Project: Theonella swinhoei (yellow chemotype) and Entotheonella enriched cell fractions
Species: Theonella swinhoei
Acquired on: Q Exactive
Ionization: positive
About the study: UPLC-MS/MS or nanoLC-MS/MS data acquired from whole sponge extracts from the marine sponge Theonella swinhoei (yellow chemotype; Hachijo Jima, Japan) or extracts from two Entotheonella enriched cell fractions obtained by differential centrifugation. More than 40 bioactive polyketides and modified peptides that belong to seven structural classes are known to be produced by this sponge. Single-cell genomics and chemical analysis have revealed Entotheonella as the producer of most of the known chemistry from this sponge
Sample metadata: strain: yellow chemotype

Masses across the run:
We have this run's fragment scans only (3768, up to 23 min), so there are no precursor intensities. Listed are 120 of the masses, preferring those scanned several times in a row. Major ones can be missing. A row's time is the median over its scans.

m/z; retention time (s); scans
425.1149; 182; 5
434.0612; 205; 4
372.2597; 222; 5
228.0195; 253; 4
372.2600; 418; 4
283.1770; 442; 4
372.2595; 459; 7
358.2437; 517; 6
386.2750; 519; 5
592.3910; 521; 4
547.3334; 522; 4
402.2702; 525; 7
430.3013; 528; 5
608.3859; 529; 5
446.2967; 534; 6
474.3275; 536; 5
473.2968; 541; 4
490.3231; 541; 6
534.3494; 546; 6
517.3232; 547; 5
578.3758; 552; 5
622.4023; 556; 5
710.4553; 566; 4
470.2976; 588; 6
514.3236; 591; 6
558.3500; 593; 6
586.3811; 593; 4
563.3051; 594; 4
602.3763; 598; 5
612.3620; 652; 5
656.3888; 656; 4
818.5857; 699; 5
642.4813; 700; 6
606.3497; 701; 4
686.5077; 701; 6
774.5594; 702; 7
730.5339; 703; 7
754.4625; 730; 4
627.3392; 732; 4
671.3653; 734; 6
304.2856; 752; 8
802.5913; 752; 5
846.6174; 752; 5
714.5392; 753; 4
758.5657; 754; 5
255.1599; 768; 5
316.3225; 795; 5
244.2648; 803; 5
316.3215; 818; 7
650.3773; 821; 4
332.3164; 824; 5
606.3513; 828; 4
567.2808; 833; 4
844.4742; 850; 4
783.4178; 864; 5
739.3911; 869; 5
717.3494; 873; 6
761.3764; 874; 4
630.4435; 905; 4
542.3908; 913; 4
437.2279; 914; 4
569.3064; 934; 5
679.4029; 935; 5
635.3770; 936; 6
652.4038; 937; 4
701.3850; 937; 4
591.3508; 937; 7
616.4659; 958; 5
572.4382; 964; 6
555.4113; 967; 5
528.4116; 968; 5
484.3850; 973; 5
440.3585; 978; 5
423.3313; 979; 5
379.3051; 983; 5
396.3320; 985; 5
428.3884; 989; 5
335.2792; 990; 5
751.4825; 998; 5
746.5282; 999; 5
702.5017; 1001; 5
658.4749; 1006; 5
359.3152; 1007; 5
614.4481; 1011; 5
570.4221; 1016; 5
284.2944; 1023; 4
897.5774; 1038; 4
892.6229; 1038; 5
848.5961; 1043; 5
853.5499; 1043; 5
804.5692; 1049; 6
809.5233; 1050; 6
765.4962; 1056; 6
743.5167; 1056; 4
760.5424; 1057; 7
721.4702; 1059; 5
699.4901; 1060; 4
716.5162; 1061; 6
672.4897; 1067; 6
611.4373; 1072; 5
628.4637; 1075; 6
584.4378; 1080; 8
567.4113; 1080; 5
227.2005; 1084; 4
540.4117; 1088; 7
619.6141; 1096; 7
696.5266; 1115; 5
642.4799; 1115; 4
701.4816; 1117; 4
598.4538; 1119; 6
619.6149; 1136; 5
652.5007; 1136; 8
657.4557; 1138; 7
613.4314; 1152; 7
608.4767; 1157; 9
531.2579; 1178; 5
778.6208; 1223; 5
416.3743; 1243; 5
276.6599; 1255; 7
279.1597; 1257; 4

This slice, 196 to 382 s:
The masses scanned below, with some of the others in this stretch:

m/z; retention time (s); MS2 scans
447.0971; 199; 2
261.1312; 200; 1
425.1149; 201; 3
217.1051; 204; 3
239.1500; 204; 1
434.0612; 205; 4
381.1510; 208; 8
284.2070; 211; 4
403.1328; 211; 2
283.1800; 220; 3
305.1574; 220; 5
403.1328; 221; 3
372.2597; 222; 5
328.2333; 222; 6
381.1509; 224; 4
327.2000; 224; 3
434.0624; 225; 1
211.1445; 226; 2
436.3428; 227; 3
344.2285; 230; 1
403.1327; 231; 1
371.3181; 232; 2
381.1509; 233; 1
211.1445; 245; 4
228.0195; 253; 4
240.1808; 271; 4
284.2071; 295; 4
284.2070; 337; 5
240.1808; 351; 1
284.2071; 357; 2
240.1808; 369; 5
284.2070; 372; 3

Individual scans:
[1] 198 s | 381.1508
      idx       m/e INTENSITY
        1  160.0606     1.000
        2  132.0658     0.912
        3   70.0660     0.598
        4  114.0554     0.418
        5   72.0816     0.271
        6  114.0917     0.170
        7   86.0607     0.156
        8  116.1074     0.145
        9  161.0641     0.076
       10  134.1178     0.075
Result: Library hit: EGTA; C14H24N2O10; [M+H]+; O=C(O)CN(CCOCCOCCN(CC(=O)O)CC(=O)O)CC(=O)O. Compound class: Organic acids and derivatives > Carboxylic acids and derivatives.
Peak formulas, by exact mass:
- 70.0660: C4H8N+
- 72.0816: C4H10N+
- 86.0607: C4H8NO+
- 114.0554: C5H8NO2+
- 114.0917: C6H12NO+
- 116.1074: C6H14NO+
- 132.0658: C5H10NO3+
- 134.1178: C6H16NO2+
- 160.0606: C6H10NO4+ (piece *CCN(CC(=O)O)CC(=O)O)

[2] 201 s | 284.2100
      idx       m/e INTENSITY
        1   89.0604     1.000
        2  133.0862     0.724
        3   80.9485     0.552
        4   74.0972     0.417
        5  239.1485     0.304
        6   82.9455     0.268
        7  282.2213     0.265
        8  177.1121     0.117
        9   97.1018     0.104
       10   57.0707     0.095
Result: By mass alone: 97.1018 C7H13+, 74.0972 C4H12N+, 57.0707 C4H9+.

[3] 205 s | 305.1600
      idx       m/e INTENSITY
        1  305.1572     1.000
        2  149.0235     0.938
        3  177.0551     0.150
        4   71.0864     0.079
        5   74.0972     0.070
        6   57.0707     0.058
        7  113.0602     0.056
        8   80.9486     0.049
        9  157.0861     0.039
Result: By mass alone: 113.0602 C6H9O2+, 74.0972 C4H12N+, 71.0864 C5H11+, 57.0707 C4H9+. Tentative formulas, best first: C15H21N4O3+ 0.11.

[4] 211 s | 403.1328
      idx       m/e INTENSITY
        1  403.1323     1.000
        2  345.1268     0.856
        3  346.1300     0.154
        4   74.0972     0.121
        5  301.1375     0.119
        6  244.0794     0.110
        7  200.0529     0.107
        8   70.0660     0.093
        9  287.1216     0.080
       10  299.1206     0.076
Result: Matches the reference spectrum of EGTA. Formula C14H24N2O10, ion [M+Na]+, structure O=C(O)CN(CCOCCOCCN(CC(=O)O)CC(=O)O)CC(=O)O. A positional isomer or stereoisomer could give the same spectrum. Class: Organic acids and derivatives / Carboxylic acids and derivatives.
Peak formulas, by exact mass:
- 70.0660: C4H8N+
- 74.0972: C4H12N+
- 200.0529: C6H11NNaO5+
- 244.0794: C8H15NNaO6+
- 287.1216: C10H20N2NaO6+
- 301.1375: C11H22N2NaO6+
- 345.1268: C12H22N2NaO8+ (C2H2O2 lost)
- 403.1323: C14H24N2NaO10+ precursor

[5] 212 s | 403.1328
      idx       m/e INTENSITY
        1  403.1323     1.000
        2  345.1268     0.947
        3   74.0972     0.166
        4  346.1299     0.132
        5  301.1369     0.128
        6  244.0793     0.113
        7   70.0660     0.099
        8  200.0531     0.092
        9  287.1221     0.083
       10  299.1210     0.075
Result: [M+Na]+, C14H24N2O10, O=C(O)CN(CCOCCOCCN(CC(=O)O)CC(=O)O)CC(=O)O, EGTA [level 2]. (Organic acids and derivatives / Carboxylic acids and derivatives).
Peak formulas, by exact mass:
- 70.0660: C4H8N+
- 74.0972: C4H12N+
- 200.0531: C6H11NNaO5+
- 244.0793: C8H15NNaO6+
- 287.1221: C10H20N2NaO6+
- 299.1210: C11H20N2NaO6+
- 301.1369: C11H22N2NaO6+
- 345.1268: C12H22N2NaO8+ (C2H2O2 lost)
- 403.1323: C14H24N2NaO10+ precursor

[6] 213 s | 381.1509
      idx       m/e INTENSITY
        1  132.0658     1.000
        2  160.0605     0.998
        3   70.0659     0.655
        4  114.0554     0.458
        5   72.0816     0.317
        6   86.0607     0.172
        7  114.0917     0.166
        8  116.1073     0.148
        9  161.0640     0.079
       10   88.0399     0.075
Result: EGTA, C14H24N2O10, [M+H]+, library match (level 2). SMILES O=C(O)CN(CCOCCOCCN(CC(=O)O)CC(=O)O)CC(=O)O No standard was run, so an isomer is possible. (Organic acids and derivatives / Carboxylic acids and derivatives).
Peak formulas, by exact mass:
- 70.0659: C4H8N+
- 72.0816: C4H10N+
- 86.0607: C4H8NO+
- 88.0399: C3H6NO2+
- 114.0554: C5H8NO2+
- 114.0917: C6H12NO+
- 116.1073: C6H14NO+
- 132.0658: C5H10NO3+
- 160.0605: C6H10NO4+ (piece *CCN(CC(=O)O)CC(=O)O)

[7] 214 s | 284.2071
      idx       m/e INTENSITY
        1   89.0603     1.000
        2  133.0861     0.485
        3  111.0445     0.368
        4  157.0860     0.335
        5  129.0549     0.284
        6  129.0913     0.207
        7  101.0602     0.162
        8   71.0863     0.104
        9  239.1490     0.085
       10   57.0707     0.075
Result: C12H30NO6+; most likely C12H26O6 as [M+NH4]+. No structure assigned. Class: Organooxygen compounds. This scan alone may not settle the call.
Peak formulas, by exact mass:
- 57.0707: C4H9+
- 71.0863: C5H11+
- 89.0603: C4H9O2+
- 101.0602: C5H9O2+
- 111.0445: C6H7O2+
- 129.0549: C6H9O3+
- 129.0913: C7H13O2+
- 239.1490: C10H23O6+ (C2H7N lost)
Ranked candidates for C12H26O6 [M+NH4]+:
- 3,6,9,12,15-Pentaoxaheptadecan-1-ol, CCOCCOCCOCCOCCOCCO 0.49
- other 0.51

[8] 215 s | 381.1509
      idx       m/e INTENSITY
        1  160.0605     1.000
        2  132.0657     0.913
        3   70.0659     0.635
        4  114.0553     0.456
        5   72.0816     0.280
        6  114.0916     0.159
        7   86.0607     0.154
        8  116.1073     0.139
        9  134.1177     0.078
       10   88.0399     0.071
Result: Level 2: EGTA | C14H24N2O10 | [M+H]+ | O=C(O)CN(CCOCCOCCN(CC(=O)O)CC(=O)O)CC(=O)O. (Organic acids and derivatives > Carboxylic acids and derivatives).
Peak formulas, by exact mass:
- 70.0659: C4H8N+
- 72.0816: C4H10N+
- 86.0607: C4H8NO+
- 88.0399: C3H6NO2+
- 114.0553: C5H8NO2+
- 114.0916: C6H12NO+
- 116.1073: C6H14NO+
- 132.0657: C5H10NO3+
- 134.1177: C6H16NO2+
- 160.0605: C6H10NO4+ (piece *CCN(CC(=O)O)CC(=O)O)

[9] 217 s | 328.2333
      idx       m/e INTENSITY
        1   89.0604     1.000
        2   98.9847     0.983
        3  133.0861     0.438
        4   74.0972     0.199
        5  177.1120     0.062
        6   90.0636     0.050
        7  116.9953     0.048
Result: Ion formula probably C14H34NO7+.
Peak formulas, by exact mass:
- 89.0604: C4H9O2+
- 177.1120: C8H17O4+
Ranked candidates for C14H30O7 [M+NH4]+:
- CCOCCOCCOCCOCCOCCOCCO 0.14
- 2-[2-[2-[2-(2,2-diethoxyethoxy)ethoxy]ethoxy]ethoxy]ethanol, CCOC(COCCOCCOCCOCCO)OCC 0.04
- other 0.82

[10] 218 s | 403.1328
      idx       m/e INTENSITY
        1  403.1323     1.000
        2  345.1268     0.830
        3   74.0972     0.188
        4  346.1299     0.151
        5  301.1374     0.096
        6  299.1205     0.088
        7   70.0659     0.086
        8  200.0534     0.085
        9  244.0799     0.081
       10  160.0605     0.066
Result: Putatively EGTA (C14H24N2O10, [M+Na]+): O=C(O)CN(CCOCCOCCN(CC(=O)O)CC(=O)O)CC(=O)O A positional isomer or stereoisomer could give the same spectrum. (Organic acids and derivatives > Carboxylic acids and derivatives).
Peak formulas, by exact mass:
- 70.0659: C4H8N+
- 74.0972: C4H12N+
- 160.0605: C6H10NO4+ (piece *CCN(CC(=O)O)CC(=O)O)
- 200.0534: C6H11NNaO5+
- 244.0799: C8H15NNaO6+
- 301.1374: C11H22N2NaO6+
- 345.1268: C12H22N2NaO8+ (C2H2O2 lost)
- 403.1323: C14H24N2NaO10+ precursor

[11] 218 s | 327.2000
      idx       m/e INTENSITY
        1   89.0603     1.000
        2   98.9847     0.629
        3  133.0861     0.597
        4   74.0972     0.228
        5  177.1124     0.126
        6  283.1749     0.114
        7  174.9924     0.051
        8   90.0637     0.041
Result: heptaethylene glycol, OCCOCCOCCOCCOCCOCCOCCO or a close isomer (C14H30O8, [M+H]+). Class: Organooxygen compounds.
Peak formulas, by exact mass:
- 89.0603: C4H9O2+
- 177.1124: C8H17O4+
- 283.1749: C12H27O7+ (C2H4O lost)
Ranked candidates for C14H30O8 [M+H]+:
- heptaethylene glycol, OCCOCCOCCOCCOCCOCCOCCO 0.47
- other 0.53

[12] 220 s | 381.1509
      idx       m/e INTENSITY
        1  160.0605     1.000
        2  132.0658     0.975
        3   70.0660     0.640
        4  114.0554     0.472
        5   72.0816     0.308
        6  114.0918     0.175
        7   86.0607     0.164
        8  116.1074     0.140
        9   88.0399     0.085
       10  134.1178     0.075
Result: Level 2: EGTA | C14H24N2O10 | [M+H]+ | O=C(O)CN(CCOCCOCCN(CC(=O)O)CC(=O)O)CC(=O)O. Belongs to Organic acids and derivatives / Carboxylic acids and derivatives.
Peak formulas, by exact mass:
- 70.0660: C4H8N+
- 72.0816: C4H10N+
- 86.0607: C4H8NO+
- 88.0399: C3H6NO2+
- 114.0554: C5H8NO2+
- 114.0918: C6H12NO+
- 116.1074: C6H14NO+
- 132.0658: C5H10NO3+
- 134.1178: C6H16NO2+
- 160.0605: C6H10NO4+ (piece *CCN(CC(=O)O)CC(=O)O)

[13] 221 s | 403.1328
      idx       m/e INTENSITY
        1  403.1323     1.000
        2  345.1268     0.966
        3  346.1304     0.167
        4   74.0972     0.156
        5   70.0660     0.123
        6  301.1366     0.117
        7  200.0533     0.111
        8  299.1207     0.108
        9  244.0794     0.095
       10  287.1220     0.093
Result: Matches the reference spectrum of EGTA. Formula C14H24N2O10, ion [M+Na]+, structure O=C(O)CN(CCOCCOCCN(CC(=O)O)CC(=O)O)CC(=O)O. No standard was run, so an isomer is possible. Compound class: Carboxylic acids and derivatives.
Peak formulas, by exact mass:
- 70.0660: C4H8N+
- 74.0972: C4H12N+
- 200.0533: C6H11NNaO5+
- 244.0794: C8H15NNaO6+
- 287.1220: C10H20N2NaO6+
- 301.1366: C11H22N2NaO6+
- 345.1268: C12H22N2NaO8+ (C2H2O2 lost)
- 403.1323: C14H24N2NaO10+ precursor

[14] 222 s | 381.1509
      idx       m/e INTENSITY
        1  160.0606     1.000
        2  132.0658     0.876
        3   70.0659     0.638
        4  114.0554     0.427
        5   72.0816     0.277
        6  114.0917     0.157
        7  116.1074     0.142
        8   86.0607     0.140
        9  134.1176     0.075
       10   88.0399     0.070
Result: Putatively EGTA (C14H24N2O10, [M+H]+): C(COCCOCCN(CC(=O)O)CC(=O)O)N(CC(=O)O)CC(=O)O. (Organic acids and derivatives > Carboxylic acids and derivatives).
Peak formulas, by exact mass:
- 70.0659: C4H8N+
- 72.0816: C4H10N+
- 86.0607: C4H8NO+
- 88.0399: C3H6NO2+
- 114.0554: C5H8NO2+
- 114.0917: C6H12NO+
- 116.1074: C6H14NO+
- 132.0658: C5H10NO3+
- 134.1176: C6H16NO2+
- 160.0606: C6H10NO4+ (piece *CCN(CC(=O)O)CC(=O)O)

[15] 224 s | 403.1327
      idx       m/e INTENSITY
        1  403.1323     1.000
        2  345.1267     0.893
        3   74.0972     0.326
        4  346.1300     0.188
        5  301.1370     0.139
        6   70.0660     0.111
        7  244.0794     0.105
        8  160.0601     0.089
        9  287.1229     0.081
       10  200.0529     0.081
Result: [M+Na]+ of EGTA (C14H24N2O10); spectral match. O=C(O)CN(CCOCCOCCN(CC(=O)O)CC(=O)O)CC(=O)O No standard was run, so an isomer is possible. Compound class: Organic acids and derivatives / Carboxylic acids and derivatives.
Peak formulas, by exact mass:
- 70.0660: C4H8N+
- 74.0972: C4H12N+
- 160.0601: C6H10NO4+ (piece *CCN(CC(=O)O)CC(=O)O)
- 200.0529: C6H11NNaO5+
- 244.0794: C8H15NNaO6+
- 287.1229: C10H20N2NaO6+
- 301.1370: C11H22N2NaO6+
- 345.1267: C12H22N2NaO8+ (C2H2O2 lost)
- 403.1323: C14H24N2NaO10+ precursor

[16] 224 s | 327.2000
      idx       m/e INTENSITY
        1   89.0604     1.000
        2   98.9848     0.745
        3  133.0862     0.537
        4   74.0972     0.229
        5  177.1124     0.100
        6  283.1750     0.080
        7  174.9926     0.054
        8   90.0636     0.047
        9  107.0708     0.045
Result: heptaethylene glycol, OCCOCCOCCOCCOCCOCCOCCO or a close isomer (C14H30O8, [M+H]+). Class: Organooxygen compounds.
Peak formulas, by exact mass:
- 89.0604: C4H9O2+
- 107.0708: C4H11O3+
- 177.1124: C8H17O4+
- 283.1750: C12H27O7+ (C2H4O lost)
Ranked candidates for C14H30O8 [M+H]+:
- heptaethylene glycol, OCCOCCOCCOCCOCCOCCOCCO 0.47
- other 0.53

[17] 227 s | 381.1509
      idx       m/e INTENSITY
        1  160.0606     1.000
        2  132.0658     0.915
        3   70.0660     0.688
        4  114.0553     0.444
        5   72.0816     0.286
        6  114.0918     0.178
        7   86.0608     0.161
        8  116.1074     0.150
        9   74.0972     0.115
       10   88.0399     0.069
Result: C14H24N2O10, seen as [M+H]+. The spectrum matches EGTA, OC(=O)CN(CCOCCOCCN(CC(=O)O)CC(=O)O)CC(=O)O (MSI level 2). Belongs to Organic acids and derivatives / Carboxylic acids and derivatives.
Peak formulas, by exact mass:
- 70.0660: C4H8N+
- 72.0816: C4H10N+
- 74.0972: C4H12N+
- 86.0608: C4H8NO+
- 88.0399: C3H6NO2+
- 114.0553: C5H8NO2+
- 114.0918: C6H12NO+
- 116.1074: C6H14NO+
- 132.0658: C5H10NO3+
- 160.0606: C6H10NO4+ (piece *CCN(CC(=O)O)CC(=O)O)

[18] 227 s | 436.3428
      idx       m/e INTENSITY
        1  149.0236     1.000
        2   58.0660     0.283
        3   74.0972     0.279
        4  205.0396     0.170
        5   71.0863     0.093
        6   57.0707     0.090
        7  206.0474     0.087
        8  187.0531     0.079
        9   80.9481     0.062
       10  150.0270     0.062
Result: Ion formula C26H46NO4+; adduct and structure open. Class: Benzene and substituted derivatives.
Peak formulas, by exact mass:
- 57.0707: C4H9+
- 71.0863: C5H11+
- 149.0236: C8H5O3+

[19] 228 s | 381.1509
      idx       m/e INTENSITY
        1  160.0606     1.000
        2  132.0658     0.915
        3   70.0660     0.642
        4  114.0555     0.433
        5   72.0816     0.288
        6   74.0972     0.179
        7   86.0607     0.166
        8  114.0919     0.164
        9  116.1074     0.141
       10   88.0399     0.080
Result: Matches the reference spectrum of EGTA. Formula C14H24N2O10, ion [M+H]+, structure O=C(O)CN(CCOCCOCCN(CC(=O)O)CC(=O)O)CC(=O)O. Belongs to Organic acids and derivatives / Carboxylic acids and derivatives.
Peak formulas, by exact mass:
- 70.0660: C4H8N+
- 72.0816: C4H10N+
- 74.0972: C4H12N+
- 86.0607: C4H8NO+
- 88.0399: C3H6NO2+
- 114.0555: C5H8NO2+
- 114.0919: C6H12NO+
- 116.1074: C6H14NO+
- 132.0658: C5H10NO3+
- 160.0606: C6H10NO4+ (piece *CCN(CC(=O)O)CC(=O)O)

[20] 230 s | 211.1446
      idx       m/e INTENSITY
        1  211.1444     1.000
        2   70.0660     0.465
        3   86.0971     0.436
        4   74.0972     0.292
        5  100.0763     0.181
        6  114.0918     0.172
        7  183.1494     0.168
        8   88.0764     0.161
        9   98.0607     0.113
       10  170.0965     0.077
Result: C11H19N2O2+; most likely C11H18N2O2 as [M+H]+. No structure assigned. Class: Carboxylic acids and derivatives.
Peak formulas, by exact mass:
- 70.0660: C4H8N+
- 74.0972: C4H12N+
- 86.0971: C5H12N+
- 88.0764: C4H10NO+
- 98.0607: C5H8NO+
- 100.0763: C5H10NO+
- 114.0918: C6H12NO+ (C5H7NO lost)
- 183.1494: C10H19N2O+ (CO lost)
- 211.1444: C11H19N2O2+ precursor
Ranked candidates for C11H18N2O2 [M+H]+:
- Cyclo(proline-leucine), CC(C)CC1NC(=O)C2CCCN2C1=O 0.17
- other 0.83

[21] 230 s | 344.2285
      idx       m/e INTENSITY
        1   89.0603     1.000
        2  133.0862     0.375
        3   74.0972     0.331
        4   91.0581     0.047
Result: Ion formula C14H34NO8+; adduct and structure open. Class: Organooxygen compounds.
Peak formulas, by exact mass:
- 89.0603: C4H9O2+

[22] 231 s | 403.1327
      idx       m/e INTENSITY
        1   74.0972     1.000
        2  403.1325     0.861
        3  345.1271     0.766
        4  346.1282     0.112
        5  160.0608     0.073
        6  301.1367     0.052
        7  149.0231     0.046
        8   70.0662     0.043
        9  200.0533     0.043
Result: Best structure, with high confidence: EGTA, O=C(O)CN(CCOCCOCCN(CC(=O)O)CC(=O)O)CC(=O)O (C14H24N2O10, [M+Na]+). Class: Carboxylic acids and derivatives.
Peak formulas, by exact mass:
- 70.0662: C4H8N+
- 74.0972: C4H12N+
- 149.0231: C8H5O3+
- 160.0608: C6H10NO4+ (piece *CCN(CC(=O)O)CC(=O)O)
- 200.0533: C6H11NNaO5+
- 301.1367: C11H22N2NaO6+
- 345.1271: C12H22N2NaO8+ (C2H2O2 lost)
- 403.1325: C14H24N2NaO10+ precursor
Ranked candidates for C14H24N2O10 [M+Na]+:
- EGTA, O=C(O)CN(CCOCCOCCN(CC(=O)O)CC(=O)O)CC(=O)O 0.97
- other 0.03

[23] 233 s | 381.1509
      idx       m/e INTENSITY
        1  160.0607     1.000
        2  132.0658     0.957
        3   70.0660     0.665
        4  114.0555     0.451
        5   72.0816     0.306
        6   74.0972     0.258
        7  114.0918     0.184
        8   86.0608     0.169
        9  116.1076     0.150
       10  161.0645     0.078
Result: Putatively EGTA (C14H24N2O10, [M+H]+): O=C(O)CN(CCOCCOCCN(CC(=O)O)CC(=O)O)CC(=O)O. Belongs to Carboxylic acids and derivatives.
Peak formulas, by exact mass:
- 70.0660: C4H8N+
- 72.0816: C4H10N+
- 74.0972: C4H12N+
- 86.0608: C4H8NO+
- 114.0555: C5H8NO2+
- 114.0918: C6H12NO+
- 116.1076: C6H14NO+
- 132.0658: C5H10NO3+
- 160.0607: C6H10NO4+ (piece *CCN(CC(=O)O)CC(=O)O)

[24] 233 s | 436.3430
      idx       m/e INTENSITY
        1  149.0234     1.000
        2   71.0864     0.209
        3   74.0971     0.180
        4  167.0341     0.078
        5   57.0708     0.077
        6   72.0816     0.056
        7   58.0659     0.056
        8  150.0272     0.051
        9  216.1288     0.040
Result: C26H46NO4+; most likely C26H42O4 as [M+NH4]+. No structure assigned. Class: Benzene and substituted derivatives.
Peak formulas, by exact mass:
- 57.0708: C4H9+
- 71.0864: C5H11+
- 149.0234: C8H5O3+
- 167.0341: C8H7O4+

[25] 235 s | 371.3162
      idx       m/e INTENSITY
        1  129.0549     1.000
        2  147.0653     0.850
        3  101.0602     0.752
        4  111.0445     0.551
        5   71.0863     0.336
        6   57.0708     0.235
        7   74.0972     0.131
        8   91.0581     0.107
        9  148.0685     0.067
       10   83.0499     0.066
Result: [M+H]+, C22H42O4, CCCCC(CC)COC(=O)CCCCC(=O)OCC(CC)CCCC, Di(2-ethylhexyl) adipate [level 2]. (Lipids and lipid-like molecules > Fatty Acyls).
Peak formulas, by exact mass:
- 57.0708: C4H9+ (piece *CCCC)
- 71.0863: C5H11+
- 83.0499: C5H7O+
- 101.0602: C5H9O2+
- 111.0445: C6H7O2+
- 129.0549: C6H9O3+
- 147.0653: C6H11O4+

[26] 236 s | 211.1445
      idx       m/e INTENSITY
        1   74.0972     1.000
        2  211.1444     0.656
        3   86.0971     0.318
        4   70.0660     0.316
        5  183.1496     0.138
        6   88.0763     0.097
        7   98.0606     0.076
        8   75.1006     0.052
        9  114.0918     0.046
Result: Ion formula C11H19N2O2+; adduct and structure open. Class: Carboxylic acids and derivatives.
Peak formulas, by exact mass:
- 70.0660: C4H8N+
- 74.0972: C4H12N+
- 86.0971: C5H12N+
- 88.0763: C4H10NO+
- 98.0606: C5H8NO+
- 114.0918: C6H12NO+ (C5H7NO lost)
- 183.1496: C10H19N2O+ (CO lost)
- 211.1444: C11H19N2O2+ precursor

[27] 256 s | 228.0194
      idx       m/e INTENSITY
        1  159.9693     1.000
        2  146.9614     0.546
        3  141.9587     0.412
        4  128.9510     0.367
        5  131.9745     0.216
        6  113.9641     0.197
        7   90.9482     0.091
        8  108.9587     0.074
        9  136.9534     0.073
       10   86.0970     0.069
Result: Reads as inorganic or metal-containing ion.

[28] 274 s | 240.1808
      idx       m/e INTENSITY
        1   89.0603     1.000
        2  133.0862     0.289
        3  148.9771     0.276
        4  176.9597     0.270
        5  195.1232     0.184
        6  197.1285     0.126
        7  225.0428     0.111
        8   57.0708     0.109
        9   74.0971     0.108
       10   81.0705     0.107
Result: C10H26NO5+; most likely C10H22O5 as [M+NH4]+. No structure assigned.
Peak formulas, by exact mass:
- 57.0708: C4H9+
- 81.0705: C6H9+
- 89.0603: C4H9O2+
- 195.1232: C8H19O5+ (C2H7N lost)
Ranked candidates for C10H22O5 [M+NH4]+:
- CC(C)(C)OOCCOCCOCCO (in silico) 0.11
- other 0.89

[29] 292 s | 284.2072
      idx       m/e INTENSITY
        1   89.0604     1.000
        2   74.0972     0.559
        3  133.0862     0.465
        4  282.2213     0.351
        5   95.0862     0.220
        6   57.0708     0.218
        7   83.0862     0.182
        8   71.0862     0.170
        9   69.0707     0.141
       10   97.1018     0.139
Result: Ion formula probably C12H30NO6+.
Peak formulas, by exact mass:
- 57.0708: C4H9+
- 69.0707: C5H9+
- 71.0862: C5H11+
- 83.0862: C6H11+
- 89.0604: C4H9O2+
- 95.0862: C7H11+
- 97.1018: C7H13+

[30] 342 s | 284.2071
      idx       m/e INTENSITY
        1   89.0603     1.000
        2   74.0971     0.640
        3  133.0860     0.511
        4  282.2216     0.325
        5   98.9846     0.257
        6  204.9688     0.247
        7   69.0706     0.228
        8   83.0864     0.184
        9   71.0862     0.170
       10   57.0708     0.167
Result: Ion formula probably C12H30NO6+.
Peak formulas, by exact mass:
- 57.0708: C4H9+
- 69.0706: C5H9+
- 71.0862: C5H11+
- 83.0864: C6H11+
- 89.0603: C4H9O2+

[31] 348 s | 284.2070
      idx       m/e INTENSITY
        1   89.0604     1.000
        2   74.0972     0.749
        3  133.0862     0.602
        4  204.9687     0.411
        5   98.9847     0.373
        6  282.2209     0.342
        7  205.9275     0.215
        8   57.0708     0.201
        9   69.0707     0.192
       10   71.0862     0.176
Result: Ion formula probably C12H30NO6+.
Peak formulas, by exact mass:
- 57.0708: C4H9+
- 69.0707: C5H9+
- 71.0862: C5H11+
- 89.0604: C4H9O2+

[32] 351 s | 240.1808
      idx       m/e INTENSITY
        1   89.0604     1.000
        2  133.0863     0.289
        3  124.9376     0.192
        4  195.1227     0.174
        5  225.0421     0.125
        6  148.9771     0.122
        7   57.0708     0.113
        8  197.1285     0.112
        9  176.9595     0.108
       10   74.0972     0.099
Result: C10H26NO5+; most likely C10H22O5 as [M+NH4]+. No structure assigned. This scan alone may not settle the call.
Peak formulas, by exact mass:
- 57.0708: C4H9+
- 89.0604: C4H9O2+
- 195.1227: C8H19O5+ (C2H7N lost)

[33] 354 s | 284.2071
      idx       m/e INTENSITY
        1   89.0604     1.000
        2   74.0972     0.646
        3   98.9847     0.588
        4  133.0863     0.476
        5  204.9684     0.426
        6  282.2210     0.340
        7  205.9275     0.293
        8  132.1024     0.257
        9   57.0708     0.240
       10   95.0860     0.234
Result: Ion formula probably C12H30NO6+.
Peak formulas, by exact mass:
- 57.0708: C4H9+
- 89.0604: C4H9O2+
- 95.0860: C7H11+

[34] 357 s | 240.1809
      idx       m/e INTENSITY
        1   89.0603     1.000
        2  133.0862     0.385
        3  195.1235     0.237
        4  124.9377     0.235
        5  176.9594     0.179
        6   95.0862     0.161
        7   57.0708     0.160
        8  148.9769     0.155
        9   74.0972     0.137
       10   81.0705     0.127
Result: C10H26NO5+; most likely C10H22O5 as [M+NH4]+. No structure assigned. This scan alone may not settle the call.
Peak formulas, by exact mass:
- 57.0708: C4H9+
- 81.0705: C6H9+
- 89.0603: C4H9O2+
- 95.0862: C7H11+
- 195.1235: C8H19O5+ (C2H7N lost)

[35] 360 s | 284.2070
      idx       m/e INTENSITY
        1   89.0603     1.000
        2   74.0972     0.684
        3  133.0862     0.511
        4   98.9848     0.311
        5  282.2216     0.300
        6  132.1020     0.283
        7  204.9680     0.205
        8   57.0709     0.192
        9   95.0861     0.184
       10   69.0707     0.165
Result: Ion formula probably C12H30NO6+.
Peak formulas, by exact mass:
- 57.0709: C4H9+
- 69.0707: C5H9+
- 89.0603: C4H9O2+
- 95.0861: C7H11+

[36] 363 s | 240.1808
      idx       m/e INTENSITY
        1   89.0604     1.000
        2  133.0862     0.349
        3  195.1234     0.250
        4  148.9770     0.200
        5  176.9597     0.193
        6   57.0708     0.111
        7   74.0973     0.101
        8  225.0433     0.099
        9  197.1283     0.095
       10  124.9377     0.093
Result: Ion formula probably C10H26NO5+.
Peak formulas, by exact mass:
- 57.0708: C4H9+
- 74.0973: C4H12N+
- 89.0604: C4H9O2+
- 195.1234: C8H19O5+ (C2H7N lost)

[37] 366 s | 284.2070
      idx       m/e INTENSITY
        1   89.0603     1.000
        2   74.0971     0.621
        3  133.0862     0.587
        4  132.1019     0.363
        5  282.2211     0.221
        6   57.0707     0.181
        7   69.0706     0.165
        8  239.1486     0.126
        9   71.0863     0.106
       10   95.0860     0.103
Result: Ion formula probably C12H30NO6+.
Peak formulas, by exact mass:
- 57.0707: C4H9+
- 69.0706: C5H9+
- 71.0863: C5H11+
- 89.0603: C4H9O2+
- 95.0860: C7H11+
- 239.1486: C10H23O6+ (C2H7N lost)

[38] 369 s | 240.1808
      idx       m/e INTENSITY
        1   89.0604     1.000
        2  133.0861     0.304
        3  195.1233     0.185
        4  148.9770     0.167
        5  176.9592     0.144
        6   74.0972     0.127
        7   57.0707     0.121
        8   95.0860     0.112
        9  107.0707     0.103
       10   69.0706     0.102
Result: C10H26NO5+; most likely C10H22O5 as [M+NH4]+. No structure assigned.
Peak formulas, by exact mass:
- 57.0707: C4H9+
- 69.0706: C5H9+
- 89.0604: C4H9O2+
- 95.0860: C7H11+
- 107.0707: C4H11O3+
- 195.1233: C8H19O5+ (C2H7N lost)
Ranked candidates for C10H22O5 [M+NH4]+:
- CC(C)(C)OOCCOCCOCCO (in silico) 0.11
- other 0.89

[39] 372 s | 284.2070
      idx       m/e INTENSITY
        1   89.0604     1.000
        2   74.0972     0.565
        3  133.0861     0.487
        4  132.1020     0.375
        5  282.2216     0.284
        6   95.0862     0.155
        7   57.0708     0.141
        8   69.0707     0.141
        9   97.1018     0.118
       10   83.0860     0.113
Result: Ion formula probably C12H30NO6+.
Peak formulas, by exact mass:
- 57.0708: C4H9+
- 69.0707: C5H9+
- 83.0860: C6H11+
- 89.0604: C4H9O2+
- 95.0862: C7H11+
- 97.1018: C7H13+

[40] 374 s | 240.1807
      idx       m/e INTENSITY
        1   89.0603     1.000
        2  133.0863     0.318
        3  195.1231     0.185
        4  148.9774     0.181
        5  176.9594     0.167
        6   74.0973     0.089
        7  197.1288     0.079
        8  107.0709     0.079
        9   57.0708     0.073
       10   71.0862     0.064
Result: C10H26NO5+; most likely C10H22O5 as [M+NH4]+. No structure assigned.
Peak formulas, by exact mass:
- 57.0708: C4H9+
- 71.0862: C5H11+
- 89.0603: C4H9O2+
- 107.0709: C4H11O3+
- 195.1231: C8H19O5+ (C2H7N lost)
Ranked candidates for C10H22O5 [M+NH4]+:
- CC(C)(C)OOCCOCCOCCO (in silico) 0.11
- other 0.89

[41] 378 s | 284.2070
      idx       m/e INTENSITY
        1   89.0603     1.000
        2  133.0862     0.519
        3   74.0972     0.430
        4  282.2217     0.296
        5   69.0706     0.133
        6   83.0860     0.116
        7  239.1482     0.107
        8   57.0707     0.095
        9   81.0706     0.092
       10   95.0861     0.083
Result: Ion formula probably C12H30NO6+.
Peak formulas, by exact mass:
- 57.0707: C4H9+
- 69.0706: C5H9+
- 81.0706: C6H9+
- 83.0860: C6H11+
- 89.0603: C4H9O2+
- 95.0861: C7H11+

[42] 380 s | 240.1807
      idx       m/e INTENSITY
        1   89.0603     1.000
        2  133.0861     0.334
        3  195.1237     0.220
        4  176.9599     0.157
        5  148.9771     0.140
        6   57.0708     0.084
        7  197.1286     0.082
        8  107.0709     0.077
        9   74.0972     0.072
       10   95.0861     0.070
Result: C10H26NO5+; most likely C10H22O5 as [M+NH4]+. No structure assigned. This scan alone may not settle the call.
Peak formulas, by exact mass:
- 57.0708: C4H9+
- 89.0603: C4H9O2+
- 95.0861: C7H11+
- 107.0709: C4H11O3+
- 195.1237: C8H19O5+ (C2H7N lost)

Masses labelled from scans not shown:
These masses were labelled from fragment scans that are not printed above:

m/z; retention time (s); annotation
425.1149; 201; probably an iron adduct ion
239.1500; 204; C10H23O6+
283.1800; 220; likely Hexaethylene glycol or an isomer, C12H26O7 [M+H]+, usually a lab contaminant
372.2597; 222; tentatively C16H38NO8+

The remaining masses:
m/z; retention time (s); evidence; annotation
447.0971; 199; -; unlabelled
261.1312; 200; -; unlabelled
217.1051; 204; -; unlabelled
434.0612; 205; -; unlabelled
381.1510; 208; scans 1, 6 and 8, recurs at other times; putatively EGTA, C14H24N2O10 [M+H]+, usually a lab contaminant (perhaps background, or a peak's tail)
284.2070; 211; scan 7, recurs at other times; probably C12H26O6 [M+NH4]+ (perhaps background, or a peak's tail)
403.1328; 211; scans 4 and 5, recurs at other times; putatively EGTA, C14H24N2O10 [M+Na]+, usually a lab contaminant (perhaps background, or a peak's tail)
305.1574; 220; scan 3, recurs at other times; unlabelled (perhaps background, or a peak's tail)
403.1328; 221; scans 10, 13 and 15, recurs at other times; putatively EGTA, C14H24N2O10 [M+Na]+, usually a lab contaminant (perhaps background, or a peak's tail)
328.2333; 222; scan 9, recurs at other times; tentatively C14H34NO7+ (perhaps background, or a peak's tail)
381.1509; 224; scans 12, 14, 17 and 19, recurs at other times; putatively EGTA, C14H24N2O10 [M+H]+, usually a lab contaminant (perhaps background, or a peak's tail)
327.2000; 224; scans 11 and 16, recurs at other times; heptaethylene glycol or an isomer, C14H30O8 [M+H]+, usually a lab contaminant (perhaps background, or a peak's tail)
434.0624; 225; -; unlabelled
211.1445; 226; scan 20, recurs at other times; probably C11H18N2O2 [M+H]+ (perhaps background, or a peak's tail)
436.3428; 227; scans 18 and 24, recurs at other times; probably C26H42O4 [M+NH4]+ (perhaps background, or a peak's tail)
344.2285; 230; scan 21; C14H34NO8+
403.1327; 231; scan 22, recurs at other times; EGTA, C14H24N2O10 [M+Na]+, usually a lab contaminant (perhaps background, or a peak's tail)
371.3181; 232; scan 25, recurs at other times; putatively Di(2-ethylhexyl) adipate, C22H42O4 [M+H]+, usually a lab contaminant (perhaps background, or a peak's tail)
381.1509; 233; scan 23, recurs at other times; putatively EGTA, C14H24N2O10 [M+H]+, usually a lab contaminant (perhaps background, or a peak's tail)
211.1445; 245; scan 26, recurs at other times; C11H19N2O2+ (perhaps background, or a peak's tail)
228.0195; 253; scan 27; probably an inorganic or metal-containing ion
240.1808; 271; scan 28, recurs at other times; probably C10H22O5 [M+NH4]+ (perhaps background, or a peak's tail)
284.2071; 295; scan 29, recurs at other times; tentatively C12H30NO6+ (perhaps background, or a peak's tail)
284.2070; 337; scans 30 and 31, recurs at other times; tentatively C12H30NO6+ (perhaps background, or a peak's tail)
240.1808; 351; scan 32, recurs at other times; probably C10H22O5 [M+NH4]+ (perhaps background, or a peak's tail)
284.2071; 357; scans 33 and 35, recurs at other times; tentatively C12H30NO6+ (perhaps background, or a peak's tail)
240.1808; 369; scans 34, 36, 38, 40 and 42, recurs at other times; probably C10H22O5 [M+NH4]+ (perhaps background, or a peak's tail)
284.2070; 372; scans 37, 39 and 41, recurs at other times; tentatively C12H30NO6+ (perhaps background, or a peak's tail)